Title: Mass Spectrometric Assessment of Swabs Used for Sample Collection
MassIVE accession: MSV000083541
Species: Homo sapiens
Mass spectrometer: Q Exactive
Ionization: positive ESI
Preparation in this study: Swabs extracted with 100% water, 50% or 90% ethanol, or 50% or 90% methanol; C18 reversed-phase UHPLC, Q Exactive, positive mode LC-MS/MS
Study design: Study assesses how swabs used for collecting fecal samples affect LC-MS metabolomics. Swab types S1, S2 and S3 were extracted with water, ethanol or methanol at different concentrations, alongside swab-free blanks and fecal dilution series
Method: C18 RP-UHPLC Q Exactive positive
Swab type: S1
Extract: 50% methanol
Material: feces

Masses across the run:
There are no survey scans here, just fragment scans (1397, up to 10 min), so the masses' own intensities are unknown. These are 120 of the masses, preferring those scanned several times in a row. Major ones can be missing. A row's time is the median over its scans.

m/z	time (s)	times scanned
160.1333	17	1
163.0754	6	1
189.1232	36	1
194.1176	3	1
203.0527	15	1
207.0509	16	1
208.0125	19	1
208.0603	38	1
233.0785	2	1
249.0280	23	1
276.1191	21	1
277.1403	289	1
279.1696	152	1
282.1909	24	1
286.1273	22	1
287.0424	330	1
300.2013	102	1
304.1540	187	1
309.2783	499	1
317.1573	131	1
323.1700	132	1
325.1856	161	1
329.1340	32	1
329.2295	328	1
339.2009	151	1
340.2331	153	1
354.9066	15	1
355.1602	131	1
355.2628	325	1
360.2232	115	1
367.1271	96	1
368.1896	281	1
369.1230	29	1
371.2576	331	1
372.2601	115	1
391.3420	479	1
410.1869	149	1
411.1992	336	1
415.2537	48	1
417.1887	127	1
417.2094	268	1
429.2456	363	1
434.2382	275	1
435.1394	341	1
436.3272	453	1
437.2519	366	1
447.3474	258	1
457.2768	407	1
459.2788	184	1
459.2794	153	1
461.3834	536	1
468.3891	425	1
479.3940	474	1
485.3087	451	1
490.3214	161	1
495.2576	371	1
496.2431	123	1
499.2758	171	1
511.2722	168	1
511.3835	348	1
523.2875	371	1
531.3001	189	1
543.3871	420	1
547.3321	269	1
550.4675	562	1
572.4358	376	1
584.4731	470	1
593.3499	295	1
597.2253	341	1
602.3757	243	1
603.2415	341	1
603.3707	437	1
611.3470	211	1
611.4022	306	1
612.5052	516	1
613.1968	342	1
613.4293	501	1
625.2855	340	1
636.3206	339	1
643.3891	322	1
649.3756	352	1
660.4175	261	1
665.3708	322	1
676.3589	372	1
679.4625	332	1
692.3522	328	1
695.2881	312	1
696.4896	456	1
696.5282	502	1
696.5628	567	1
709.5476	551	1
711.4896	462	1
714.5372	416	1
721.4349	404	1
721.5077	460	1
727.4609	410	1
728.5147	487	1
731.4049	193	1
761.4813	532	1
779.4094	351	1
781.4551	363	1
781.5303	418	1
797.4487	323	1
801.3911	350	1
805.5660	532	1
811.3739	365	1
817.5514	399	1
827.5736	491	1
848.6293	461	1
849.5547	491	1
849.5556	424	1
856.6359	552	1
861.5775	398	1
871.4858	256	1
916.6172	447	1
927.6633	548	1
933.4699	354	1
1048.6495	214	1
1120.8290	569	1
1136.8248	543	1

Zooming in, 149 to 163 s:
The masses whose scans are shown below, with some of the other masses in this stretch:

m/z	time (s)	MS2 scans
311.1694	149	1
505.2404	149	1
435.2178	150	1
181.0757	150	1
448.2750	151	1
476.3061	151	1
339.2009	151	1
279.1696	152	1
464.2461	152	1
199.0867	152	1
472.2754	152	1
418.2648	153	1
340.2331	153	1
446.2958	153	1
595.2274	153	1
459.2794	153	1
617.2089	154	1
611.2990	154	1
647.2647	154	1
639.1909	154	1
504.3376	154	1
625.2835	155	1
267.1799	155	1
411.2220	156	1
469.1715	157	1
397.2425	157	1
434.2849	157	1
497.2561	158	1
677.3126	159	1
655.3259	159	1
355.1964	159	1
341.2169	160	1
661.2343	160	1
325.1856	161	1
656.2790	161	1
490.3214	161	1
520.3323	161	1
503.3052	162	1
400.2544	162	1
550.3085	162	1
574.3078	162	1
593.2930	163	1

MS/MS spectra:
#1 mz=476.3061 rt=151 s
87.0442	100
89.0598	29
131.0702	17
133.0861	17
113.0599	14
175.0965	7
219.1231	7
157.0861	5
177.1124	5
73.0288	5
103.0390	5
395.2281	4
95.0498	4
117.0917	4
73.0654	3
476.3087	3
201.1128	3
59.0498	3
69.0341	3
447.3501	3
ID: [M+NH4]+ of C20H42O11, probably decaethylene glycol, OCCOCCOCCOCCOCCOCCOCCOCCOCCOCCO. Confidence 0.73. Class: Organooxygen compounds.
Peak formulas, by exact mass: m/z 73.0288 C3H5O2+ | m/z 87.0442 C4H7O2+ | m/z 89.0598 C4H9O2+ from *CCOCCO | m/z 103.0390 C4H7O3+ | m/z 113.0599 C6H9O2+ | m/z 131.0702 C6H11O3+ | m/z 157.0861 C8H13O3+ | m/z 175.0965 C8H15O4+ | m/z 219.1231 C10H19O5+ | m/z 476.3087 C20H46NO11+ (precursor)
Chance of each structure for C20H42O11 [M+NH4]+: decaethylene glycol, OCCOCCOCCOCCOCCOCCOCCOCCOCCOCCO (0.73) | COC(COCCOCCOCCOCCOCCOCCOCCOCCO)OC (0.03) | other (0.24)

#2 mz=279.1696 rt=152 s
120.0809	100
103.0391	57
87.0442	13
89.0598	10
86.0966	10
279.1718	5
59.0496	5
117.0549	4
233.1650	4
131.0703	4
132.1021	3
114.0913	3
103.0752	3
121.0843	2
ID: Tentative composition C15H23N2O3+. Confidence 0.67. Class: Carboxylic acids and derivatives.
Peak formulas, by exact mass: m/z 59.0496 C3H7O+ | m/z 86.0966 C5H12N+ (C10H11NO3 lost) | m/z 87.0442 C4H7O2+ (C11H16N2O lost) | m/z 103.0391 C4H7O3+ (C11H16N2 lost) | m/z 120.0809 C8H10N+ (C7H13NO3 lost) | m/z 279.1718 C15H23N2O3+ (precursor)

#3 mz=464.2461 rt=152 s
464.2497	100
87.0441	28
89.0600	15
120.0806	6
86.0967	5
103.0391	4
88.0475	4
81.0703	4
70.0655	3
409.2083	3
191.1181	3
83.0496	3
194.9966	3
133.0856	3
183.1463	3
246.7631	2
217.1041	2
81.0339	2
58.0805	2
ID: Small ions: 120.0806 C8H10N+, 103.0391 C4H7O3+, 89.0600 C4H9O2+, 87.0441 C4H7O2+, 86.0967 C5H12N+, 83.0496 C5H7O+, 81.0703 C6H9+, 81.0339 C5H5O+, 70.0655 C4H8N+. Often a marker: 120.0806 (phenylalanine immonium), 89.0600 (polyethylene glycol unit), 86.0967 (leucine or isoleucine immonium); isomers are possible. No formula scored well. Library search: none.

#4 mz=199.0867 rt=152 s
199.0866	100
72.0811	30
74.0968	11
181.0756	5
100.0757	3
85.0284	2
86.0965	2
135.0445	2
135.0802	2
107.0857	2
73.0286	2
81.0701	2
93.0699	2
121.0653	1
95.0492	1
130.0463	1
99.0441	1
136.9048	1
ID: C12H11N2O+; most likely C12H10N2O as [M+H]+. No structure assigned.

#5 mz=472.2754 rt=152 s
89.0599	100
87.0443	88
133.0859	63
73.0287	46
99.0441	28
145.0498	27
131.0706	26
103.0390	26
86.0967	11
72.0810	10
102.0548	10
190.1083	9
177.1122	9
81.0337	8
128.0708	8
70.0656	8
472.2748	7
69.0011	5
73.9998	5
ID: C20H42NO11+; most likely C20H38O11 as [M+NH4]+. No structure assigned. A better scan would help confirm this. Confidence 0.90.
Peak formulas, by exact mass: m/z 73.0287 C3H5O2+ | m/z 81.0337 C5H5O+ | m/z 87.0443 C4H7O2+ | m/z 89.0599 C4H9O2+ | m/z 99.0441 C5H7O2+ | m/z 103.0390 C4H7O3+ | m/z 131.0706 C6H11O3+ | m/z 145.0498 C6H9O4+ | m/z 190.1083 C8H16NO4+ | m/z 472.2748 C20H42NO11+ (precursor)

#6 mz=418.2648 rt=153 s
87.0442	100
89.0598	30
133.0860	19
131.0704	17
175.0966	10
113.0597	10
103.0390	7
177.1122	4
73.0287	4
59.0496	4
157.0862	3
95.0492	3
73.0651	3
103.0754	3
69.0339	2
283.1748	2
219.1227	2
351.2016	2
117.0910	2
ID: [M+NH4]+ of C17H36O10; a weak lead is COC(O)COCCOCCOCCOCCOCCOCCOCCO or something close to it. Confidence 0.50.
Peak formulas, by exact mass: m/z 87.0442 C4H7O2+ | m/z 89.0598 C4H9O2+ | m/z 103.0390 C4H7O3+ | m/z 113.0597 C6H9O2+ | m/z 131.0704 C6H11O3+ | m/z 175.0966 C8H15O4+
Chance of each structure for C17H36O10 [M+NH4]+: COC(O)COCCOCCOCCOCCOCCOCCOCCO (0.17) | other (0.83)

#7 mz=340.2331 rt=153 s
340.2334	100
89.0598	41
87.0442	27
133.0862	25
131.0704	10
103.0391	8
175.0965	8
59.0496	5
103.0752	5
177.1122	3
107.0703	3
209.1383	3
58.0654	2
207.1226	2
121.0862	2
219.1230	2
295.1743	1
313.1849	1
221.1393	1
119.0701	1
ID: Tentative composition C15H34NO7+. This ion alone may not settle the call. Confidence 0.53.
Peak formulas, by exact mass: m/z 58.0654 C3H8N+ | m/z 59.0496 C3H7O+ | m/z 87.0442 C4H7O2+ | m/z 89.0598 C4H9O2+ | m/z 103.0391 C4H7O3+ | m/z 103.0752 C5H11O2+ | m/z 107.0703 C4H11O3+ | m/z 121.0862 C5H13O3+ | m/z 131.0704 C6H11O3+ | m/z 175.0965 C8H15O4+ | m/z 207.1226 C9H19O5+ (C6H15NO2 lost) | m/z 209.1383 C9H21O5+ (C6H13NO2 lost) | m/z 340.2334 C15H34NO7+ (precursor)

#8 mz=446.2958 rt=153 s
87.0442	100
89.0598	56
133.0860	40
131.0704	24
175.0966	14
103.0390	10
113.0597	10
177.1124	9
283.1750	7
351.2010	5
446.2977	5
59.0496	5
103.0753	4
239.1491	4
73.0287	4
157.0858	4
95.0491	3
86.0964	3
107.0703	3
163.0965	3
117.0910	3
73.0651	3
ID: C19H44NO10+; most likely C19H40O10 as [M+NH4]+. No structure assigned. Confidence 0.80. Class: Organooxygen compounds.
Peak formulas, by exact mass: m/z 59.0496 C3H7O+ | m/z 87.0442 C4H7O2+ | m/z 89.0598 C4H9O2+ | m/z 103.0390 C4H7O3+ | m/z 103.0753 C5H11O2+ | m/z 113.0597 C6H9O2+ | m/z 131.0704 C6H11O3+ | m/z 175.0966 C8H15O4+ | m/z 283.1750 C12H27O7+ (C7H17NO3 lost) | m/z 351.2010 C16H31O8+ | m/z 446.2977 C19H44NO10+ (precursor)

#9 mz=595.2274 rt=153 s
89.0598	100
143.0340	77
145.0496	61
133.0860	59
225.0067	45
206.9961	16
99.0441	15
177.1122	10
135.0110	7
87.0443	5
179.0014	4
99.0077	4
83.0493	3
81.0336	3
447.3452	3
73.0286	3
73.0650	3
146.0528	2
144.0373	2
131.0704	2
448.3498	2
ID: C27H38NaO13+; most likely C27H38O13 as [M+Na]+. No structure assigned. What was isolated is the M+2 isotope of that ion. Confidence 0.70.

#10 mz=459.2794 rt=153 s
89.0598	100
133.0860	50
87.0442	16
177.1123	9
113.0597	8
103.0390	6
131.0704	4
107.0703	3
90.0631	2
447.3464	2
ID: Elutes with scan 1, and the two masses fit one molecule, C20H42O11, as [M+NH4]+ there and [M+H]+ here. Tentatively decaethylene glycol, OCCOCCOCCOCCOCCOCCOCCOCCOCCOCCO (C20H42O11, [M+H]+). Confidence 0.58. Class: Organooxygen compounds.
Peak formulas, by exact mass: m/z 87.0442 C4H7O2+ | m/z 89.0598 C4H9O2+ | m/z 103.0390 C4H7O3+ | m/z 113.0597 C6H9O2+
Chance of each structure for C20H42O11 [M+H]+: decaethylene glycol, OCCOCCOCCOCCOCCOCCOCCOCCOCCOCCO (0.58) | other (0.42)

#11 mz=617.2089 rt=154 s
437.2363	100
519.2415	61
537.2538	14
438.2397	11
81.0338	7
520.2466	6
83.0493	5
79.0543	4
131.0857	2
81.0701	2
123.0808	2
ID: Losses from the precursor: SO3 to 537.2538. Small ions: 83.0493 C5H7O+, 81.0338 C5H5O+. No formula scored well. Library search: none.

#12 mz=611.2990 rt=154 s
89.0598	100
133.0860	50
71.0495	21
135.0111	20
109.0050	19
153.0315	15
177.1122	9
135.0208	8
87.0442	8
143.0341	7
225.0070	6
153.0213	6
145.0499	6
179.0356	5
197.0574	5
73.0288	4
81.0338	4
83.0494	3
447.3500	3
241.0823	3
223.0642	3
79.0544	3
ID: Small ions: 145.0499 C6H9O4+, 143.0341 C6H7O4+, 89.0598 C4H9O2+, 87.0442 C4H7O2+, 71.0495 C4H7O+. Often a marker: 89.0598 (polyethylene glycol unit); isomers are possible. No formula scored well. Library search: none.

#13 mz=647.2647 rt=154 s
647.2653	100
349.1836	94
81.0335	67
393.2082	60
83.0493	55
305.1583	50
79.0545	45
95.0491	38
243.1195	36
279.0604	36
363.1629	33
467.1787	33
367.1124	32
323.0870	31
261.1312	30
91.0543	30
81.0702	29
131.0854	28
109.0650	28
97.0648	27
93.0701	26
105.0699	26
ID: Small ions: 131.0854 C10H11+, 109.0650 C7H9O+, 105.0699 C8H9+, 97.0648 C6H9O+, 95.0491 C6H7O+, 93.0701 C7H9+, 91.0543 C7H7+, 83.0493 C5H7O+, 81.0702 C6H9+, 81.0335 C5H5O+, 79.0545 C6H7+. Often a marker: 91.0543 (benzyl or tropylium); isomers are possible. No formula scored well. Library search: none.

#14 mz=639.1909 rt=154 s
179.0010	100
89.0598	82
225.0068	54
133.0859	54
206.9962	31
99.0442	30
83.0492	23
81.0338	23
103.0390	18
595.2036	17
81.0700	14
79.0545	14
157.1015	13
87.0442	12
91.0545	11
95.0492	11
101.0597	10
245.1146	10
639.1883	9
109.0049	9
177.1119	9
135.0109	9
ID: Losses from the precursor: CO2 to 595.2036. Small ions: 157.1015 C12H13+, 103.0390 C4H7O3+, 101.0597 C5H9O2+, 99.0442 C5H7O2+, 95.0492 C6H7O+, 91.0545 C7H7+, 89.0598 C4H9O2+, 87.0442 C4H7O2+, 83.0492 C5H7O+, 81.0700 C6H9+, 81.0338 C5H5O+, 79.0545 C6H7+. Often a marker: 89.0598 (polyethylene glycol unit); isomers are possible. No formula scored well. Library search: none.

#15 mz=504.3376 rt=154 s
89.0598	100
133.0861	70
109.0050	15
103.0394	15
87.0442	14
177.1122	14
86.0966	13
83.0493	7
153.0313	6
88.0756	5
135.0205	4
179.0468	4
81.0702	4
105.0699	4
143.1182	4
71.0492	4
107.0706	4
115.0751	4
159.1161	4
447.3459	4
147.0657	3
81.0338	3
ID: Tentative composition C22H50NO11+. Confidence 0.65. Class: Organooxygen compounds.
Peak formulas, by exact mass: m/z 83.0493 C5H7O+ | m/z 87.0442 C4H7O2+ | m/z 89.0598 C4H9O2+ | m/z 103.0394 C4H7O3+
Chance of each structure for C22H46O11 [M+NH4]+: CCOCCOCCOCCOCCOCCOCCOCCOCCOCCOCCO (0.12) | other (0.88)

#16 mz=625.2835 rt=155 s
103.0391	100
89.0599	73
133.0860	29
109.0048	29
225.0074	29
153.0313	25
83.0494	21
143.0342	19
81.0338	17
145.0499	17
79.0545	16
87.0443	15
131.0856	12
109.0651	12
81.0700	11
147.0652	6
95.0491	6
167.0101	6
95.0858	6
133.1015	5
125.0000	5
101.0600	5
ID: Small ions: 147.0652 C6H11O4+, 145.0499 C6H9O4+, 143.0342 C6H7O4+, 131.0856 C10H11+, 109.0651 C7H9O+, 103.0391 C4H7O3+, 101.0600 C5H9O2+, 95.0858 C7H11+, 95.0491 C6H7O+, 89.0599 C4H9O2+, 87.0443 C4H7O2+, 83.0494 C5H7O+, 81.0700 C6H9+, 81.0338 C5H5O+, 79.0545 C6H7+. Often a marker: 89.0599 (polyethylene glycol unit); isomers are possible. No formula scored well. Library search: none.

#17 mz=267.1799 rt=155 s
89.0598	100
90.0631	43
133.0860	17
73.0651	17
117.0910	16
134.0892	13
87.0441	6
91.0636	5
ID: C12H27O6+; most likely C12H26O6 as [M+H]+. No structure assigned. Confidence 0.99. Class: Organooxygen compounds.
Peak formulas, by exact mass: m/z 73.0651 C4H9O+ (C8H18O5 lost) | m/z 87.0441 C4H7O2+ | m/z 89.0598 C4H9O2+ (C8H18O4 lost) | m/z 117.0910 C6H13O2+ (C6H14O4 lost)
Chance of each structure for C12H26O6 [M+H]+: 3,6,9,12,15-Pentaoxaheptadecan-1-ol, CCOCCOCCOCCOCCOCCO (0.45) | other (0.55)

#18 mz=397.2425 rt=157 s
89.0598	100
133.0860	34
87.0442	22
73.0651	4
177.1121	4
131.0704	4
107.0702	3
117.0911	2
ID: Tentative composition C18H37O9+. Confidence 0.90.
Peak formulas, by exact mass: m/z 73.0651 C4H9O+ | m/z 87.0442 C4H7O2+ | m/z 89.0598 C4H9O2+
Chance of each structure: Nonaethylene glycol, OCCOCCOCCOCCOCCOCCOCCOCCOCCO as [M+H-H2O]+ (0.29) | C=COCCOCCOCCOCCOCCOCCOCCOCCO as [M+H]+ (0.23) | 1,4,7,10,13,16,19,22,25-nonaoxacycloheptacosane, C1COCCOCCOCCOCCOCCOCCOCCOCCO1 as [M+H]+ (0.11) | CCOCCOCCOCCOCCOCCOCCOCCC(=O)OC as [M+H]+ (0.06) | other (0.31)

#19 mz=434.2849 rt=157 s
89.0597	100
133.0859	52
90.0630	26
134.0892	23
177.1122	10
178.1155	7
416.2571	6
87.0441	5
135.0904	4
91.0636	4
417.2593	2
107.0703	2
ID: Small ions: 89.0597 C4H9O2+, 87.0441 C4H7O2+. Often a marker: 89.0597 (polyethylene glycol unit); isomers are possible. Ranked ion formulas (unconfirmed): C20H40N3O7+, score 0.42. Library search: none.

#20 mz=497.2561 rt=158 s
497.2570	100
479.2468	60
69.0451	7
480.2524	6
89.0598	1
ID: [M+Na]+ of C20H42O12; a weak lead is OCCOCCOCCOCCOCCOOCCOCCOCCOCCOCCO or something close to it. Confidence 0.51. Class: Organooxygen compounds. This ion alone may not settle the call.
Peak formulas, by exact mass: m/z 479.2468 C20H40NaO11+ (H2O lost) | m/z 497.2570 C20H42NaO12+ (precursor)

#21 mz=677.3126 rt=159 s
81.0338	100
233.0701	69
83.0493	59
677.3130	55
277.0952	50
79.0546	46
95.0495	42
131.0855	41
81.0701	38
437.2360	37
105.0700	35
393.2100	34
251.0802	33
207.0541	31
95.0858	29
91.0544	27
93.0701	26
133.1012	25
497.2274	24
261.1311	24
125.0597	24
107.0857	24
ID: Small ions: 131.0855 C10H11+, 125.0597 C7H9O2+, 107.0857 C8H11+, 105.0700 C8H9+, 95.0858 C7H11+, 95.0495 C6H7O+, 93.0701 C7H9+, 91.0544 C7H7+, 83.0493 C5H7O+, 81.0701 C6H9+, 81.0338 C5H5O+, 79.0546 C6H7+. Often a marker: 91.0544 (benzyl or tropylium); isomers are possible. No formula scored well. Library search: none.

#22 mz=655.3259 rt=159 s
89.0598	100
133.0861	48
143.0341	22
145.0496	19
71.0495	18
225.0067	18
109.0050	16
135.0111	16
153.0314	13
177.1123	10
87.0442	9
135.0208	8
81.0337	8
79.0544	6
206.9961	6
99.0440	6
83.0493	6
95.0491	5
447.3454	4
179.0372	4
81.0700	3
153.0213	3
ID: Small ions: 145.0496 C6H9O4+, 143.0341 C6H7O4+, 99.0440 C5H7O2+, 89.0598 C4H9O2+, 87.0442 C4H7O2+, 83.0493 C5H7O+, 81.0337 C5H5O+, 79.0544 C6H7+, 71.0495 C4H7O+. Often a marker: 89.0598 (polyethylene glycol unit); isomers are possible. No formula scored well. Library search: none.

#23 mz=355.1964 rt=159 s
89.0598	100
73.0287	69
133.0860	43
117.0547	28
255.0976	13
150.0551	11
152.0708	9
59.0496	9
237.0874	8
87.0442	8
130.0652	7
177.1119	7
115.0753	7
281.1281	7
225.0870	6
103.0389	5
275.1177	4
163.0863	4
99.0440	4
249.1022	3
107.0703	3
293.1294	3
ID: C15H31O9+; most likely C15H30O9 as [M+H]+. No structure assigned. Confidence 0.93. Class: Carboxylic acids and derivatives.
Peak formulas, by exact mass: m/z 59.0496 C3H7O+ | m/z 73.0287 C3H5O2+ | m/z 87.0442 C4H7O2+ | m/z 89.0598 C4H9O2+ | m/z 103.0389 C4H7O3+ | m/z 115.0753 C6H11O2+ | m/z 117.0547 C5H9O3+
Chance of each structure for C15H30O9 [M+H]+: O=COCCOCCOCCOCCOCCOCCOCCO (in silico) (0.22) | other (0.78)

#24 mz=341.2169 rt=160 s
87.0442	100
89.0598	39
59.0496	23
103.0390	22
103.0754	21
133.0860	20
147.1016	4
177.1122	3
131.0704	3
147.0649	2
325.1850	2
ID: Tentatively COCCOCCOCCOCCOCCOCCOCCO (C15H32O8, [M+H]+). Confidence 0.62. Class: Organooxygen compounds.
Peak formulas, by exact mass: m/z 59.0496 C3H7O+ | m/z 87.0442 C4H7O2+ | m/z 89.0598 C4H9O2+ | m/z 103.0390 C4H7O3+ | m/z 103.0754 C5H11O2+
Chance of each structure for C15H32O8 [M+H]+: COCCOCCOCCOCCOCCOCCOCCO (0.62) | other (0.38)

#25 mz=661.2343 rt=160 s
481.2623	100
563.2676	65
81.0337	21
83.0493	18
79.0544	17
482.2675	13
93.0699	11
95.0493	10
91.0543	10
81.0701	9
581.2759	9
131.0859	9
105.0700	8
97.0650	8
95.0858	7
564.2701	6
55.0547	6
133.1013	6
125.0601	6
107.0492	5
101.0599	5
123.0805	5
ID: Small ions: 131.0859 C10H11+, 125.0601 C7H9O2+, 123.0805 C8H11O+, 107.0492 C7H7O+, 105.0700 C8H9+, 101.0599 C5H9O2+, 97.0650 C6H9O+, 95.0858 C7H11+, 95.0493 C6H7O+, 93.0699 C7H9+, 91.0543 C7H7+, 83.0493 C5H7O+, 81.0701 C6H9+, 81.0337 C5H5O+, 79.0544 C6H7+, 55.0547 C4H7+. No formula scored well. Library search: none.

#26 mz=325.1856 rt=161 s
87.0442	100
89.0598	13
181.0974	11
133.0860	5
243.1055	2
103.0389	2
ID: C14H29O8+; most likely C14H28O8 as [M+H]+. No structure assigned. Confidence 0.98.
Peak formulas, by exact mass: m/z 87.0442 C4H7O2+ | m/z 89.0598 C4H9O2+
Chance of each structure for C14H28O8 [M+H]+: formylmethyl hexaethylene glycol, O=CCOCCOCCOCCOCCOCCOCCO (0.18) | CCOC(=O)COCCOCCOCCOCCOCCO (0.04) | other (0.78)

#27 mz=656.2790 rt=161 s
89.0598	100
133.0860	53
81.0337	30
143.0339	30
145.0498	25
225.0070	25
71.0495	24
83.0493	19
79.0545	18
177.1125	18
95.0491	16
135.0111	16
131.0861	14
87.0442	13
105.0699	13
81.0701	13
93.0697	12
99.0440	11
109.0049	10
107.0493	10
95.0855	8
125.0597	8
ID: Small ions: 145.0498 C6H9O4+, 131.0861 C10H11+, 125.0597 C7H9O2+, 107.0493 C7H7O+, 105.0699 C8H9+, 99.0440 C5H7O2+, 95.0855 C7H11+, 95.0491 C6H7O+, 93.0697 C7H9+, 89.0598 C4H9O2+, 87.0442 C4H7O2+, 83.0493 C5H7O+, 81.0701 C6H9+, 81.0337 C5H5O+, 79.0545 C6H7+, 71.0495 C4H7O+. Often a marker: 89.0598 (polyethylene glycol unit); isomers are possible. No formula scored well. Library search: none.

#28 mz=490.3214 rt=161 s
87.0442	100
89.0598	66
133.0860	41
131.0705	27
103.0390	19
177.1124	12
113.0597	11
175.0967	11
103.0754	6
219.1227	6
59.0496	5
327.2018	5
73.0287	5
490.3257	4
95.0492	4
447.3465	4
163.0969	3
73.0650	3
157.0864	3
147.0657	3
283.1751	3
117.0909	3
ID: Tentatively COCCOCCOCCOCCOCCOCCOCCOCCOCCOCCO (C21H44O11, [M+NH4]+). Confidence 0.51. Class: Organooxygen compounds.
Peak formulas, by exact mass: m/z 59.0496 C3H7O+ | m/z 73.0287 C3H5O2+ | m/z 87.0442 C4H7O2+ | m/z 89.0598 C4H9O2+ | m/z 103.0390 C4H7O3+ | m/z 103.0754 C5H11O2+ | m/z 113.0597 C6H9O2+ | m/z 131.0705 C6H11O3+ | m/z 175.0967 C8H15O4+ | m/z 219.1227 C10H19O5+ | m/z 327.2018 C14H31O8+ (C7H17NO3 lost) | m/z 490.3257 C21H48NO11+ (precursor)
Chance of each structure for C21H44O11 [M+NH4]+: COCCOCCOCCOCCOCCOCCOCCOCCOCCOCCO (0.51) | other (0.49)

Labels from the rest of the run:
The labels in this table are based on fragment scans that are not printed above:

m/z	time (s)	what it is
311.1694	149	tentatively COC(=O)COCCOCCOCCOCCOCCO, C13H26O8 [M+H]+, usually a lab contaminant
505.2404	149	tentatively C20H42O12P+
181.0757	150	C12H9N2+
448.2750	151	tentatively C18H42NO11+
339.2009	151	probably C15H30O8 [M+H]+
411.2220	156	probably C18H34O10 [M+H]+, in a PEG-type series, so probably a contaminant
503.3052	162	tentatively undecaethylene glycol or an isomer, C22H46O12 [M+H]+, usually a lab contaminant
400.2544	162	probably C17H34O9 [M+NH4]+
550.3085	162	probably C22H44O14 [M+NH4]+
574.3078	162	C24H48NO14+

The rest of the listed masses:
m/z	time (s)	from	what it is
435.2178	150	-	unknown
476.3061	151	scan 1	likely decaethylene glycol, C20H42O11 [M+NH4]+, usually a lab contaminant
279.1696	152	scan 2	tentatively C15H23N2O3+
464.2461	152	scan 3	unknown
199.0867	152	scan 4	probably C12H10N2O [M+H]+
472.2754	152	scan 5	probably C20H38O11 [M+NH4]+
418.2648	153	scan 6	tentatively COC(O)COCCOCCOCCOCCOCCOCCOCCO or an isomer, C17H36O10 [M+NH4]+, usually a lab contaminant
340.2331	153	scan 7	tentatively C15H34NO7+
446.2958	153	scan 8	probably C19H40O10 [M+NH4]+, in a PEG-type series, so probably a contaminant
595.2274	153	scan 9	perhaps an isotope peak of C27H38NaO13+
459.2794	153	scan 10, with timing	probably [M+H]+ of the molecule that gives 476.3061 (likely decaethylene glycol), usually a lab contaminant
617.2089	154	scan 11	unknown
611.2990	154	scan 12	unknown
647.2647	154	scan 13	unknown
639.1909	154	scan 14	unknown
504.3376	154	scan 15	tentatively C22H50NO11+
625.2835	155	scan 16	unknown
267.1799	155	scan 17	probably C12H26O6 [M+H]+
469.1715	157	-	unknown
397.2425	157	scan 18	tentatively C18H37O9+, in a PEG-type series, so probably a contaminant
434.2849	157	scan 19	unknown
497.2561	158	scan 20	tentatively OCCOCCOCCOCCOCCOOCCOCCOCCOCCOCCO or an isomer, C20H42O12 [M+Na]+, usually a lab contaminant
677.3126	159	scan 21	unknown
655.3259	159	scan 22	unknown
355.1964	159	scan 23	probably C15H30O9 [M+H]+
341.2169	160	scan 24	tentatively COCCOCCOCCOCCOCCOCCOCCO, C15H32O8 [M+H]+, usually a lab contaminant
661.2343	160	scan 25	unknown
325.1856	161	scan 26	probably C14H28O8 [M+H]+
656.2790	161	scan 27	unknown
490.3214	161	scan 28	tentatively COCCOCCOCCOCCOCCOCCOCCOCCOCCOCCO, C21H44O11 [M+NH4]+, usually a lab contaminant
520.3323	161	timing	probably [M+NH4]+ of the molecule that gives 503.3052 (tentatively undecaethylene glycol or an isomer), usually a lab contaminant
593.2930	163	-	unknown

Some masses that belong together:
- At 151 s, 2 masses probably come from one molecule, likely decaethylene glycol (C20H42O11), usually a lab contaminant: 476.3061 [M+NH4]+ and 459.2794 [M+H]+.
- At 162 s, 2 masses probably come from one molecule, tentatively undecaethylene glycol or an isomer (C22H46O12), usually a lab contaminant: 503.3052 [M+H]+ and 520.3323 [M+NH4]+.